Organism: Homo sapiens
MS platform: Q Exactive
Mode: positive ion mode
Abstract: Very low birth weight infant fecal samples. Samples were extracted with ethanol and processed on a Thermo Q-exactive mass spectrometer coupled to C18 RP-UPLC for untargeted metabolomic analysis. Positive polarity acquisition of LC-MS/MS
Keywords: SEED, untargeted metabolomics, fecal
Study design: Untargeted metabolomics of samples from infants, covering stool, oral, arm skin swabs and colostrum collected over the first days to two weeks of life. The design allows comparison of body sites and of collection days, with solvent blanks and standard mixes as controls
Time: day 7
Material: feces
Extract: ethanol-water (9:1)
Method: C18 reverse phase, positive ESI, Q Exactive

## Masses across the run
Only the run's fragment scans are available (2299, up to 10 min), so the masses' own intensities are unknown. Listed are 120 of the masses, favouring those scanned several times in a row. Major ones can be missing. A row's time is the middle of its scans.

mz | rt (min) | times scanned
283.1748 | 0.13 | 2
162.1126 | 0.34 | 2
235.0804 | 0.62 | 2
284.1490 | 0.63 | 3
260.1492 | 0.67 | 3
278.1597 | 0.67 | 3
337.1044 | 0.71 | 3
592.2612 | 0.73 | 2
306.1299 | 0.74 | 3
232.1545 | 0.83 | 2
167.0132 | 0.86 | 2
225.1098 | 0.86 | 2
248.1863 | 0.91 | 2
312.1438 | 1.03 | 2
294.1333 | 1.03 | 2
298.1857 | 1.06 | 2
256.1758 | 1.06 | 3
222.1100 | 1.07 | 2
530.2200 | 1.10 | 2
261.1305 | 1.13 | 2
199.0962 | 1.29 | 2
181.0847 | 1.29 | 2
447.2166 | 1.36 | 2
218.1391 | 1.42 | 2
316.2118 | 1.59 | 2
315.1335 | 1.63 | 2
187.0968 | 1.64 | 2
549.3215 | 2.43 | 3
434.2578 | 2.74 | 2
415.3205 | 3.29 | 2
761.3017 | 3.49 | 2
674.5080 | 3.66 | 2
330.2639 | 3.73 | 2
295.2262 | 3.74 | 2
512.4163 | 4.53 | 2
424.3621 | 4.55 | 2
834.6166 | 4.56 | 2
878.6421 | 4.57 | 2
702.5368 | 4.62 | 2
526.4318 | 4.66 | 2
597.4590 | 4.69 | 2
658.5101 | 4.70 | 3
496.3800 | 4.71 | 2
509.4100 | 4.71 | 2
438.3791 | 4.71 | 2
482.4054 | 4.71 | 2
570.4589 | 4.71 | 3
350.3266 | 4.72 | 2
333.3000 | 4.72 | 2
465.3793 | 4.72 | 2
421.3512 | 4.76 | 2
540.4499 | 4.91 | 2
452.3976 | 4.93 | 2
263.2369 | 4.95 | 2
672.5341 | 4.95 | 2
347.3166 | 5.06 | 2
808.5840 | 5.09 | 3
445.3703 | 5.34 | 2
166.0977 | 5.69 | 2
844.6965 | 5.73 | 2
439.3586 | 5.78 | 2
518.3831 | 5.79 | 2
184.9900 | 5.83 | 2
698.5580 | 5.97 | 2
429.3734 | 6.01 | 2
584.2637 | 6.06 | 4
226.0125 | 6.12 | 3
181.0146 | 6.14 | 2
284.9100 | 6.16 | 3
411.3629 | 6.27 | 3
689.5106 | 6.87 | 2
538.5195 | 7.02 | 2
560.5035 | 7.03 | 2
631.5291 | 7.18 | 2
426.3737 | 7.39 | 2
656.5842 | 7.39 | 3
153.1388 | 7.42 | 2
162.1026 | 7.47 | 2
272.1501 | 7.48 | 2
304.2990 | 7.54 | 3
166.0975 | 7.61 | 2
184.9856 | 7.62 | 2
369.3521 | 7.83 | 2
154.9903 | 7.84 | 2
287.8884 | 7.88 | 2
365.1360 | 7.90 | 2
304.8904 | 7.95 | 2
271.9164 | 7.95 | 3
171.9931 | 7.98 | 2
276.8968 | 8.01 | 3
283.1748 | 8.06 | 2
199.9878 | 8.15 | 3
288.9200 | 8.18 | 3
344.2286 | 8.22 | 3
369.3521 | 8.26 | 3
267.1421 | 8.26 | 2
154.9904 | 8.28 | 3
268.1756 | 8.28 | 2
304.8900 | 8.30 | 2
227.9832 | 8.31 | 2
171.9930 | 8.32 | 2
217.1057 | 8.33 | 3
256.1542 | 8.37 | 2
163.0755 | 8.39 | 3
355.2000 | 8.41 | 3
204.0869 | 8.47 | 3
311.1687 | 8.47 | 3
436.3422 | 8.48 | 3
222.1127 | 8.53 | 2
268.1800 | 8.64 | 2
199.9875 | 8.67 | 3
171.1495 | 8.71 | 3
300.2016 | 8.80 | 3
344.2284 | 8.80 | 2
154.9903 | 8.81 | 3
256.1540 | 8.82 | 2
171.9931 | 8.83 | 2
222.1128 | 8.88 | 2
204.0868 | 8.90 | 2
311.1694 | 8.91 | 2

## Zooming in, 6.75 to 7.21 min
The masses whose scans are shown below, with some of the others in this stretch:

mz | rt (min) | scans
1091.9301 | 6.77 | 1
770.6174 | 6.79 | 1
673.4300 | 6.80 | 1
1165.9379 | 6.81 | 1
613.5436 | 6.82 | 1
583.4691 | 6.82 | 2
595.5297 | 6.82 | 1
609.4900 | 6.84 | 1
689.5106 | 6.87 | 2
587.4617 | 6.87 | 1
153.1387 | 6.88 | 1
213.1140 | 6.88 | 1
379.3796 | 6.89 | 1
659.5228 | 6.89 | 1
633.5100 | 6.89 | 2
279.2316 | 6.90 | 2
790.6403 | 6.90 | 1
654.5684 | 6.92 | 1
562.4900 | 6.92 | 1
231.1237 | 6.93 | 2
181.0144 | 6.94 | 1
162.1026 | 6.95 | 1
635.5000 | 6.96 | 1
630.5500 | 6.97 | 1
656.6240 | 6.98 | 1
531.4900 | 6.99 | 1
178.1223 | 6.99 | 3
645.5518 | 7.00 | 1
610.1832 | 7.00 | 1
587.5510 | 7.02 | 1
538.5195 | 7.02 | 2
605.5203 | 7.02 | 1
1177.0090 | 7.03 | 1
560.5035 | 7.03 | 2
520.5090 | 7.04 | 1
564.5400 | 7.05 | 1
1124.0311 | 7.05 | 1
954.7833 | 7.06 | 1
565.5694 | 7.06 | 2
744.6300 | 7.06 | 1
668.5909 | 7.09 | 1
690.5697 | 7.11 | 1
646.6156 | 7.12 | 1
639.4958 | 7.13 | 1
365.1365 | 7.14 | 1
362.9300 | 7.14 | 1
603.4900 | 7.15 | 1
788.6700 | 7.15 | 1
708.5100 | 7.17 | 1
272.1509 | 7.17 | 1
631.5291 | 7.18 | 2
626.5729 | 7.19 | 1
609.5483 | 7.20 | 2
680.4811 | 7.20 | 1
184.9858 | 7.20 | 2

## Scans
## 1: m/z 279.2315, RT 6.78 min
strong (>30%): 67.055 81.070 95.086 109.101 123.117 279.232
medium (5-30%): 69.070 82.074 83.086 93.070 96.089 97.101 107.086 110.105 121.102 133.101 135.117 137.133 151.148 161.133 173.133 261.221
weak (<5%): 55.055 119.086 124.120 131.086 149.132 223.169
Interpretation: Ion formula C18H31O2+; adduct and structure open.
Fragment ions:
55.055 C4H7+
67.055 C5H7+
69.070 C5H9+
81.070 C6H9+ (loss of C12H22O2)
83.086 C6H11+ (loss of C12H20O2)
93.070 C7H9+ (loss of C11H22O2)
95.086 C7H11+ (loss of C11H20O2)
97.101 C7H13+ (loss of C11H18O2)
107.086 C8H11+ (loss of C10H20O2)
109.101 C8H13+ (loss of C10H18O2)
119.086 C9H11+ (loss of C9H20O2)
121.102 C9H13+ (loss of C9H18O2)
123.117 C9H15+ (loss of C9H16O2)
131.086 C10H11+
133.101 C10H13+ (loss of C8H18O2)
135.117 C10H15+ (loss of C8H16O2)
137.133 C10H17+ (loss of C8H14O2)
149.132 C11H17+ (loss of C7H14O2)
151.148 C11H19+ (loss of C7H12O2)
161.133 C12H17+ (loss of C6H14O2)
223.169 C14H23O2+ (loss of C4H8)
261.221 C18H29O+ (loss of H2O)
279.232 C18H31O2+ (precursor)

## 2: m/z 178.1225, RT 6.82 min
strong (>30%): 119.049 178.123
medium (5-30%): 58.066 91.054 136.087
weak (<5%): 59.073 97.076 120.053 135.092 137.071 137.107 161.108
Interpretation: Ion formula C11H16NO+; adduct and structure open.
Fragment ions:
58.066 C3H8N+ (loss of C8H8O)
91.054 C7H7+ (loss of C4H9NO)
119.049 C8H7O+ (loss of C3H9N)
178.123 C11H16NO+ (precursor)
Ranked candidates for C11H16NO [M]+:
(2-formylphenyl)methyl-trimethylazanium, C[N+](C)(C)Cc1ccccc1C=O (8%)
(3-formylphenyl)methyl-trimethylazanium, C[N+](C)(C)Cc1cccc(C=O)c1 (5%)
not listed (87%)

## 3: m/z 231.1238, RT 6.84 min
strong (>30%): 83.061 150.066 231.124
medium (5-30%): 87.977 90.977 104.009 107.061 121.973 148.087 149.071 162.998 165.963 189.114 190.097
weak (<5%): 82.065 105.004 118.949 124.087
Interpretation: Ion formula C12H15N4O+; adduct and structure open. This scan alone may not settle the call.
Fragment ions:
82.065 C5H8N+ (loss of C7H7N3O)
83.061 C4H7N2+ (loss of C8H8N2O)
107.061 C6H7N2+ (loss of C6H8N2O)
124.087 C6H10N3+ (loss of C6H5NO)
148.087 C8H10N3+ (loss of C4H5NO)
149.071 C8H9N2O+ (loss of C4H6N2)
150.066 C7H8N3O+ (loss of C5H7N)
189.114 C10H13N4+ (loss of C2H2O)
190.097 C10H12N3O+ (loss of C2H3N)
231.124 C12H15N4O+ (precursor)

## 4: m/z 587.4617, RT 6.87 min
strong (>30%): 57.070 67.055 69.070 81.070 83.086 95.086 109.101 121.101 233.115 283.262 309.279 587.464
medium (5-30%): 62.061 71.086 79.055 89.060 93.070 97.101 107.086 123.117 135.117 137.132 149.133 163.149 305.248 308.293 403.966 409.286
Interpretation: Small ions: 163.149 C12H19+, 149.133 C11H17+, 137.132 C10H17+, 135.117 C10H15+, 123.117 C9H15+, 121.101 C9H13+, 109.101 C8H13+, 107.086 C8H11+, 97.101 C7H13+, 95.086 C7H11+, 93.070 C7H9+, 89.060 C4H9O2+, 83.086 C6H11+, 81.070 C6H9+, 79.055 C6H7+, 71.086 C5H11+, 69.070 C5H9+, 67.055 C5H7+, 62.061 C2H8NO+, 57.070 C4H9+. No confident formula. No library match.

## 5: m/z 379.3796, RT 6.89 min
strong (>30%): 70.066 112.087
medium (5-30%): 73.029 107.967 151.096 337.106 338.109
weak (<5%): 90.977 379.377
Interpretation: Small ions: 73.029 C3H5O2+, 70.066 C4H8N+. No confident formula. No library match.

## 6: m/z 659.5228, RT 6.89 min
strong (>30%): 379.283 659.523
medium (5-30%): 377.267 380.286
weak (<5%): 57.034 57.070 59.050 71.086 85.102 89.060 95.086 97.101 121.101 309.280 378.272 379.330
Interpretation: Best ion formula, uncertain: C39H72NaO6+.
Fragment ions:
57.034 C3H5O+
59.050 C3H7O+
71.086 C5H11+
659.523 C39H72NaO6+ (precursor)

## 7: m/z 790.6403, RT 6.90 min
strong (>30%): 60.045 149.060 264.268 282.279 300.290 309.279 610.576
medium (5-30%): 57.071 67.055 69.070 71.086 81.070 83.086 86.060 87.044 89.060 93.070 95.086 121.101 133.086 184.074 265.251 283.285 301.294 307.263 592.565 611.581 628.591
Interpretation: C44H88NO10+; most likely C44H87NO10 as [M+H]+. No structure assigned.
Fragment ions:
57.071 C4H9+
60.045 C2H6NO+
67.055 C5H7+
69.070 C5H9+
71.086 C5H11+
81.070 C6H9+
83.086 C6H11+
86.060 C4H8NO+
87.044 C4H7O2+
93.070 C7H9+
95.086 C7H11+
121.101 C9H13+
149.060 C9H9O2+
264.268 C18H34N+
282.279 C18H36NO+
300.290 C18H38NO2+
307.263 C20H35O2+
309.279 C20H37O2+
592.565 C38H74NO3+ (loss of C6H14O7)
610.576 C38H76NO4+ (loss of C6H12O6)
628.591 C38H78NO5+ (loss of C6H10O5)

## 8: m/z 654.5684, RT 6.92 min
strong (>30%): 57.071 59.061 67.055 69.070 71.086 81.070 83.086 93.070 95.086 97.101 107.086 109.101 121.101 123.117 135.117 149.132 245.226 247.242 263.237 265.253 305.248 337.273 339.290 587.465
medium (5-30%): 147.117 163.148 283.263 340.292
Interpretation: Best ion formula, uncertain: C39H76NO6+.
Fragment ions:
57.071 C4H9+
67.055 C5H7+
69.070 C5H9+
71.086 C5H11+
81.070 C6H9+
83.086 C6H11+
93.070 C7H9+
95.086 C7H11+
97.101 C7H13+
107.086 C8H11+
109.101 C8H13+
121.101 C9H13+
123.117 C9H15+
135.117 C10H15+
147.117 C11H15+
149.132 C11H17+
163.148 C12H19+
245.226 C18H29+
247.242 C18H31+
263.237 C18H31O+
265.253 C18H33O+
283.263 C18H35O2+
305.248 C20H33O2+
337.273 C21H37O3+
339.290 C21H39O3+

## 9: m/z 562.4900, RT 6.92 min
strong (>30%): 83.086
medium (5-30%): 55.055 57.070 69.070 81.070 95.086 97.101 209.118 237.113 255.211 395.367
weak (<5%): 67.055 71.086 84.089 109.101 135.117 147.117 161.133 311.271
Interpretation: Small ions: 97.101 C7H13+, 95.086 C7H11+, 83.086 C6H11+, 81.070 C6H9+, 69.070 C5H9+, 57.070 C4H9+, 55.055 C4H7+. No confident formula. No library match.

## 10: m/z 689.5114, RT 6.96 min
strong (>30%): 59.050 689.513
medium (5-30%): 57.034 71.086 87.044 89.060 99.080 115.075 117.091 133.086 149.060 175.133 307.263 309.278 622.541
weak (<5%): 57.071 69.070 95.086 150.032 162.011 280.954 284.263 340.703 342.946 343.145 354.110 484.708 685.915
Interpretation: Candidate ion formulas, none certain: C38H74O8P+, score 0.68; C40H69N2O7+, score 0.17. The first would be C38H73O8P as [M+H]+. Assuming C38H74O8P+: fragment formulas: 309.278 C20H37O2+, 307.263 C20H35O2+, 175.133 C9H19O3+, 149.060 C9H9O2+, 117.091 C6H13O2+, 115.075 C6H11O2+, 99.080 C6H11O+, 95.086 C7H11+, 87.044 C4H7O2+, 71.086 C5H11+, 69.070 C5H9+, 59.050 C3H7O+, 57.071 C4H9+, 57.034 C3H5O+. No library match.

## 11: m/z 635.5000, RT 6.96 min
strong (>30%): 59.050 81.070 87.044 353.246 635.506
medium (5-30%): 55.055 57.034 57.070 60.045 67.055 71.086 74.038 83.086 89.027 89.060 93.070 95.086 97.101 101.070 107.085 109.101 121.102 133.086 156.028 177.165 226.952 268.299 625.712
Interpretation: Best ion formula, uncertain: C40H68NaO4+.
Fragment ions:
55.055 C4H7+
57.034 C3H5O+
57.070 C4H9+
59.050 C3H7O+
67.055 C5H7+
71.086 C5H11+
81.070 C6H9+
83.086 C6H11+
87.044 C4H7O2+
93.070 C7H9+
95.086 C7H11+
97.101 C7H13+
107.085 C8H11+
109.101 C8H13+
121.102 C9H13+
177.165 C13H21+
635.506 C40H68NaO4+ (precursor)

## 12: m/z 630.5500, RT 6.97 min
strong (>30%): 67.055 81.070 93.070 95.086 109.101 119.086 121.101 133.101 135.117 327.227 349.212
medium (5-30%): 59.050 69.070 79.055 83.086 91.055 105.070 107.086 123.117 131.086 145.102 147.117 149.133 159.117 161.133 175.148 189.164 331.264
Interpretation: Ion formula C40H72NO4+; adduct and structure open.
Fragment ions:
59.050 C3H7O+
67.055 C5H7+
69.070 C5H9+
79.055 C6H7+
81.070 C6H9+
83.086 C6H11+
91.055 C7H7+
93.070 C7H9+
95.086 C7H11+
105.070 C8H9+
107.086 C8H11+
109.101 C8H13+
119.086 C9H11+
121.101 C9H13+
123.117 C9H15+
131.086 C10H11+
133.101 C10H13+
135.117 C10H15+
145.102 C11H13+
147.117 C11H15+
149.133 C11H17+
159.117 C12H15+
161.133 C12H17+
175.148 C13H19+
189.164 C14H21+
331.264 C22H35O2+

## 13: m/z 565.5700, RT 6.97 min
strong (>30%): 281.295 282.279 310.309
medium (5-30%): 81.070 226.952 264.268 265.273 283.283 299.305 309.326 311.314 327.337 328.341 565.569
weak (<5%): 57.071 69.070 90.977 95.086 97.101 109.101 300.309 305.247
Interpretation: Likely N-[2-(hexadecanoylamino)ethyl]octadecanamide, CCCCCCCCCCCCCCCCCC(=O)NCCNC(=O)CCCCCCCCCCCCCCC or a close isomer (C36H72N2O2, [M+H]+).
Fragment ions:
57.071 C4H9+
81.070 C6H9+
95.086 C7H11+
109.101 C8H13+
264.268 C18H34N+
281.295 C18H37N2+
282.279 C18H36NO+
299.305 C18H39N2O+
305.247 C20H33O2+
309.326 C20H41N2+
310.309 C20H40NO+
327.337 C20H43N2O+
565.569 C36H73N2O2+ (precursor)

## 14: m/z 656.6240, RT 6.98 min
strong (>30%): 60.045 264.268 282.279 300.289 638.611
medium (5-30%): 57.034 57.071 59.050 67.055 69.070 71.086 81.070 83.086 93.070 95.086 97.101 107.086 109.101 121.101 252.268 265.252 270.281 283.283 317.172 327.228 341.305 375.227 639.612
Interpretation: A weak lead: Cer 40:0;O4, C40H81NO5, [M+H]+.
Fragment ions:
57.034 C3H5O+
57.071 C4H9+
59.050 C3H7O+
60.045 C2H6NO+
67.055 C5H7+
69.070 C5H9+
71.086 C5H11+
81.070 C6H9+
83.086 C6H11+
93.070 C7H9+
95.086 C7H11+
97.101 C7H13+
107.086 C8H11+
109.101 C8H13+
121.101 C9H13+
252.268 C17H34N+
264.268 C18H34N+
265.252 C18H33O+
270.281 C17H36NO+
282.279 C18H36NO+
300.289 C18H38NO2+
341.305 C21H41O3+
638.611 C40H80NO4+ (loss of H2O)

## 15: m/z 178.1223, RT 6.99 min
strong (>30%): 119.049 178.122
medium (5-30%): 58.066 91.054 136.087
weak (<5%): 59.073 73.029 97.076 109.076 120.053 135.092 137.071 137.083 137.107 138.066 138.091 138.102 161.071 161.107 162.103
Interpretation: Ion formula C11H16NO+; adduct and structure open.
Fragment ions:
58.066 C3H8N+ (loss of C8H8O)
91.054 C7H7+ (loss of C4H9NO)
119.049 C8H7O+ (loss of C3H9N)
178.122 C11H16NO+ (precursor)
Ranked candidates for C11H16NO [M]+:
(2-formylphenyl)methyl-trimethylazanium, C[N+](C)(C)Cc1ccccc1C=O (8%)
(3-formylphenyl)methyl-trimethylazanium, C[N+](C)(C)Cc1cccc(C=O)c1 (5%)
not listed (87%)

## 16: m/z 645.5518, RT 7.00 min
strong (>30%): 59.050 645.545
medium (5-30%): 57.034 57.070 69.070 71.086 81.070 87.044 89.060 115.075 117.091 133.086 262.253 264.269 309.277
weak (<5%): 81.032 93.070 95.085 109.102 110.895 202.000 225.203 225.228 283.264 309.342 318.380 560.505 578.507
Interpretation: Small ions: 109.102 C8H13+, 95.085 C7H11+, 93.070 C7H9+, 89.060 C4H9O2+, 87.044 C4H7O2+, 81.070 C6H9+, 71.086 C5H11+, 69.070 C5H9+, 59.050 C3H7O+, 57.070 C4H9+, 57.034 C3H5O+. No confident formula. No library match.

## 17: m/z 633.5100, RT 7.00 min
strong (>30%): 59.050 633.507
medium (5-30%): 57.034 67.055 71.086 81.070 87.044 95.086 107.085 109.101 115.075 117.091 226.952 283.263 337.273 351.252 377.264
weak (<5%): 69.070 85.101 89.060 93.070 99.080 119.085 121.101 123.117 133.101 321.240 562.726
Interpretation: Candidate ion formulas, none certain: C39H69O6+, score 0.75. The first would be C39H68O6 as [M+H]+. Assuming C39H69O6+: fragments: 351.252 C21H35O4+, 337.273 C21H37O3+, 283.263 C18H35O2+, 133.101 C10H13+, 123.117 C9H15+, 121.101 C9H13+, 117.091 C6H13O2+, 115.075 C6H11O2+, 109.101 C8H13+, 107.085 C8H11+, 95.086 C7H11+, 93.070 C7H9+, 87.044 C4H7O2+, 81.070 C6H9+, 71.086 C5H11+, 69.070 C5H9+, 67.055 C5H7+, 59.050 C3H7O+, 57.034 C3H5O+. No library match.

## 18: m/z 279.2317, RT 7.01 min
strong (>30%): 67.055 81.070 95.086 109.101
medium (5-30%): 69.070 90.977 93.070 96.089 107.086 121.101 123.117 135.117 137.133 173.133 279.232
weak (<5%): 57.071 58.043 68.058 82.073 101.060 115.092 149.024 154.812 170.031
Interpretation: Ion formula C18H31O2+; adduct and structure open.
Fragment ions:
57.071 C4H9+
67.055 C5H7+
69.070 C5H9+
81.070 C6H9+ (loss of C12H22O2)
93.070 C7H9+ (loss of C11H22O2)
95.086 C7H11+ (loss of C11H20O2)
101.060 C5H9O2+ (loss of C13H22)
107.086 C8H11+ (loss of C10H20O2)
109.101 C8H13+ (loss of C10H18O2)
121.101 C9H13+ (loss of C9H18O2)
123.117 C9H15+ (loss of C9H16O2)
135.117 C10H15+ (loss of C8H16O2)
137.133 C10H17+ (loss of C8H14O2)
279.232 C18H31O2+ (precursor)

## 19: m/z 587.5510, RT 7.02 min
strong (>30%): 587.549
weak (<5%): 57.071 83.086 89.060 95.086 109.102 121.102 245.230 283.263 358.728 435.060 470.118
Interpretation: Elutes with scan 13, and the two masses fit one molecule, C36H72N2O2, as [M+H]+ there and [M+Na]+ here. From this scan alone: Ion formula C38H71N2O2+; adduct and structure open. This ion alone may not settle the call.
Fragment ions:
57.071 C4H9+
83.086 C6H11+
95.086 C7H11+
109.102 C8H13+
121.102 C9H13+
283.263 C18H35O2+
587.549 C38H71N2O2+ (precursor)

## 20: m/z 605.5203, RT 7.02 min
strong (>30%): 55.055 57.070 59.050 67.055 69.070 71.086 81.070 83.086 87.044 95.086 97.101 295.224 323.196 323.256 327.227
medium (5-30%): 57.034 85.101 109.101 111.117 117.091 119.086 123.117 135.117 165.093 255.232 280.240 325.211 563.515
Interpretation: Small ions: 135.117 C10H15+, 123.117 C9H15+, 119.086 C9H11+, 117.091 C6H13O2+, 111.117 C8H15+, 109.101 C8H13+, 97.101 C7H13+, 95.086 C7H11+, 87.044 C4H7O2+, 85.101 C6H13+, 83.086 C6H11+, 81.070 C6H9+, 71.086 C5H11+, 69.070 C5H9+, 67.055 C5H7+, 59.050 C3H7O+, 57.070 C4H9+, 57.034 C3H5O+, 55.055 C4H7+. No confident formula. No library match.

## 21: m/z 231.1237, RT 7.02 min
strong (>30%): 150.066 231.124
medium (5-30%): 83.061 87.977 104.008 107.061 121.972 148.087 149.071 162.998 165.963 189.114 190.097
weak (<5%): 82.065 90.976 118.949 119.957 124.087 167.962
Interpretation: Best ion formula, uncertain: C12H15N4O+. This spectrum alone may not be enough to confirm it.
Fragment ions:
83.061 C4H7N2+ (loss of C8H8N2O)
107.061 C6H7N2+ (loss of C6H8N2O)
124.087 C6H10N3+ (loss of C6H5NO)
148.087 C8H10N3+ (loss of C4H5NO)
149.071 C8H9N2O+ (loss of C4H6N2)
150.066 C7H8N3O+ (loss of C5H7N)
189.114 C10H13N4+ (loss of C2H2O)
190.097 C10H12N3O+ (loss of C2H3N)
231.124 C12H15N4O+ (precursor)

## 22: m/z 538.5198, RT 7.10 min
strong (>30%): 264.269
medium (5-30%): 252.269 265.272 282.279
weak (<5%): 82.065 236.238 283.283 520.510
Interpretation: The fragments point to ceramide: Cer 18:1;O2/16:0, C34H67NO3, [M+H]+.
Fragment ions:
252.269 C17H34N+
264.269 C18H34N+
282.279 C18H36NO+
520.510 C34H66NO2+ (loss of H2O)

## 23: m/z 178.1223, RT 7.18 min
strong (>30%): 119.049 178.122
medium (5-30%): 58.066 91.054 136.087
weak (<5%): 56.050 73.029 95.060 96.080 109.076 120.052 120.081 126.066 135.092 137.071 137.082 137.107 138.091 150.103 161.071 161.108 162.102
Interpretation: Ion formula C11H16NO+; adduct and structure open.
Fragment ions:
58.066 C3H8N+ (loss of C8H8O)
91.054 C7H7+ (loss of C4H9NO)
119.049 C8H7O+ (loss of C3H9N)
138.091 C8H12NO+ (loss of C3H4)
178.122 C11H16NO+ (precursor)
Ranked candidates for C11H16NO [M]+:
(2-formylphenyl)methyl-trimethylazanium, C[N+](C)(C)Cc1ccccc1C=O (8%)
(3-formylphenyl)methyl-trimethylazanium, C[N+](C)(C)Cc1cccc(C=O)c1 (5%)
not listed (87%)

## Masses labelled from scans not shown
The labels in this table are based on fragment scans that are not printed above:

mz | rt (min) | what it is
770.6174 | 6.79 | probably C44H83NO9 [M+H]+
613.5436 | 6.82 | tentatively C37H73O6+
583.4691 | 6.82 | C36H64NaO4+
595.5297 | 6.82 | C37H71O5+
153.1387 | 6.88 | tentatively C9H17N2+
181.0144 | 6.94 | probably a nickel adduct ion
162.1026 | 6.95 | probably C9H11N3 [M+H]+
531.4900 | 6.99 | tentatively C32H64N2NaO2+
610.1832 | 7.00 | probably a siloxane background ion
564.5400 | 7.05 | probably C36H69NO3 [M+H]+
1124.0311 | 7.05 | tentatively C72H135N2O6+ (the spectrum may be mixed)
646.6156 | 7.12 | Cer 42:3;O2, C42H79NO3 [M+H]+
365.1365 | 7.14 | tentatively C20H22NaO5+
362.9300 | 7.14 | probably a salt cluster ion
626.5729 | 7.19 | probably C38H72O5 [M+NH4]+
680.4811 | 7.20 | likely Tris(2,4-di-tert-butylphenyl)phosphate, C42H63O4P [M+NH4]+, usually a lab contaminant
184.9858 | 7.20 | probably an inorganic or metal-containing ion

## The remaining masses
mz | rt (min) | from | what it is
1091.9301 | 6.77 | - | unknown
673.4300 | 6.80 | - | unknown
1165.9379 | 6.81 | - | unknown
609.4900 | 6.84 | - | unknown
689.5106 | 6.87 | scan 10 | unknown
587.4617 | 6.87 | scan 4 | unknown
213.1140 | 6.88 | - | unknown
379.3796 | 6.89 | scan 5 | unknown
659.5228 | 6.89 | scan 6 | tentatively C39H72NaO6+
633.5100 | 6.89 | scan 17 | unknown
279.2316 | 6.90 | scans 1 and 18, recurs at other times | C18H31O2+ (perhaps background, or a peak's tail)
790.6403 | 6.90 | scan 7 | probably C44H87NO10 [M+H]+
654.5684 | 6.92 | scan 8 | tentatively C39H76NO6+
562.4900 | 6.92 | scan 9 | unknown
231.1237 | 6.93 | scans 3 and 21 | probably C12H15N4O+
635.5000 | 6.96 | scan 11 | tentatively C40H68NaO4+
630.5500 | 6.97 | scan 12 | C40H72NO4+
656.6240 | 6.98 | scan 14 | tentatively Cer 40:0;O4, C40H81NO5 [M+H]+
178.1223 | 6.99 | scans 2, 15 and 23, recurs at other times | C11H16NO+ (perhaps background, or a peak's tail)
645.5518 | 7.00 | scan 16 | unknown
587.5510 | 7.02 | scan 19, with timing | probably C38H71N2O2+, though it may just be [M+Na]+ of the molecule that gives 565.5694 (likely N-[2-(hexadecanoylamino)ethyl]octadecanamide or an isomer), usually a lab contaminant
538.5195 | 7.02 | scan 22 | Cer 18:1;O2/16:0, C34H67NO3 [M+H]+
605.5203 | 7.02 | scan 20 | unknown
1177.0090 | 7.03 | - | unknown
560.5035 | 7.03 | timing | probably [M+Na]+ of the molecule that gives 538.5195 (Cer 18:1;O2/16:0)
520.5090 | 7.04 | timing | probably [M+H-H2O]+ of the molecule that gives 538.5195 (Cer 18:1;O2/16:0)
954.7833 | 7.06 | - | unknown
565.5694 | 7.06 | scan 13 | likely N-[2-(hexadecanoylamino)ethyl]octadecanamide or an isomer, C36H72N2O2 [M+H]+, usually a lab contaminant
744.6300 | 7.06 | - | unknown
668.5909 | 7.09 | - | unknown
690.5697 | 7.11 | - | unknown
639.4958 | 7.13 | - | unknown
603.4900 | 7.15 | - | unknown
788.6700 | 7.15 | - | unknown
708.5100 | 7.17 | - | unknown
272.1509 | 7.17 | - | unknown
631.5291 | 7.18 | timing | probably [M+Na]+ of the molecule that gives 626.5729 (C38H72O5)
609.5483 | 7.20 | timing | probably [M+H]+ of the molecule that gives 626.5729 (C38H72O5)

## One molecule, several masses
- At 7.02 min, 3 masses probably come from one molecule, Cer 18:1;O2/16:0 (C34H67NO3): 538.5195 [M+H]+, 560.5035 [M+Na]+ and 520.5090 [M+H-H2O]+.
- At 7.19 min, 3 masses probably come from one molecule, C38H72O5: 626.5729 [M+NH4]+, 609.5483 [M+H]+ and 631.5291 [M+Na]+.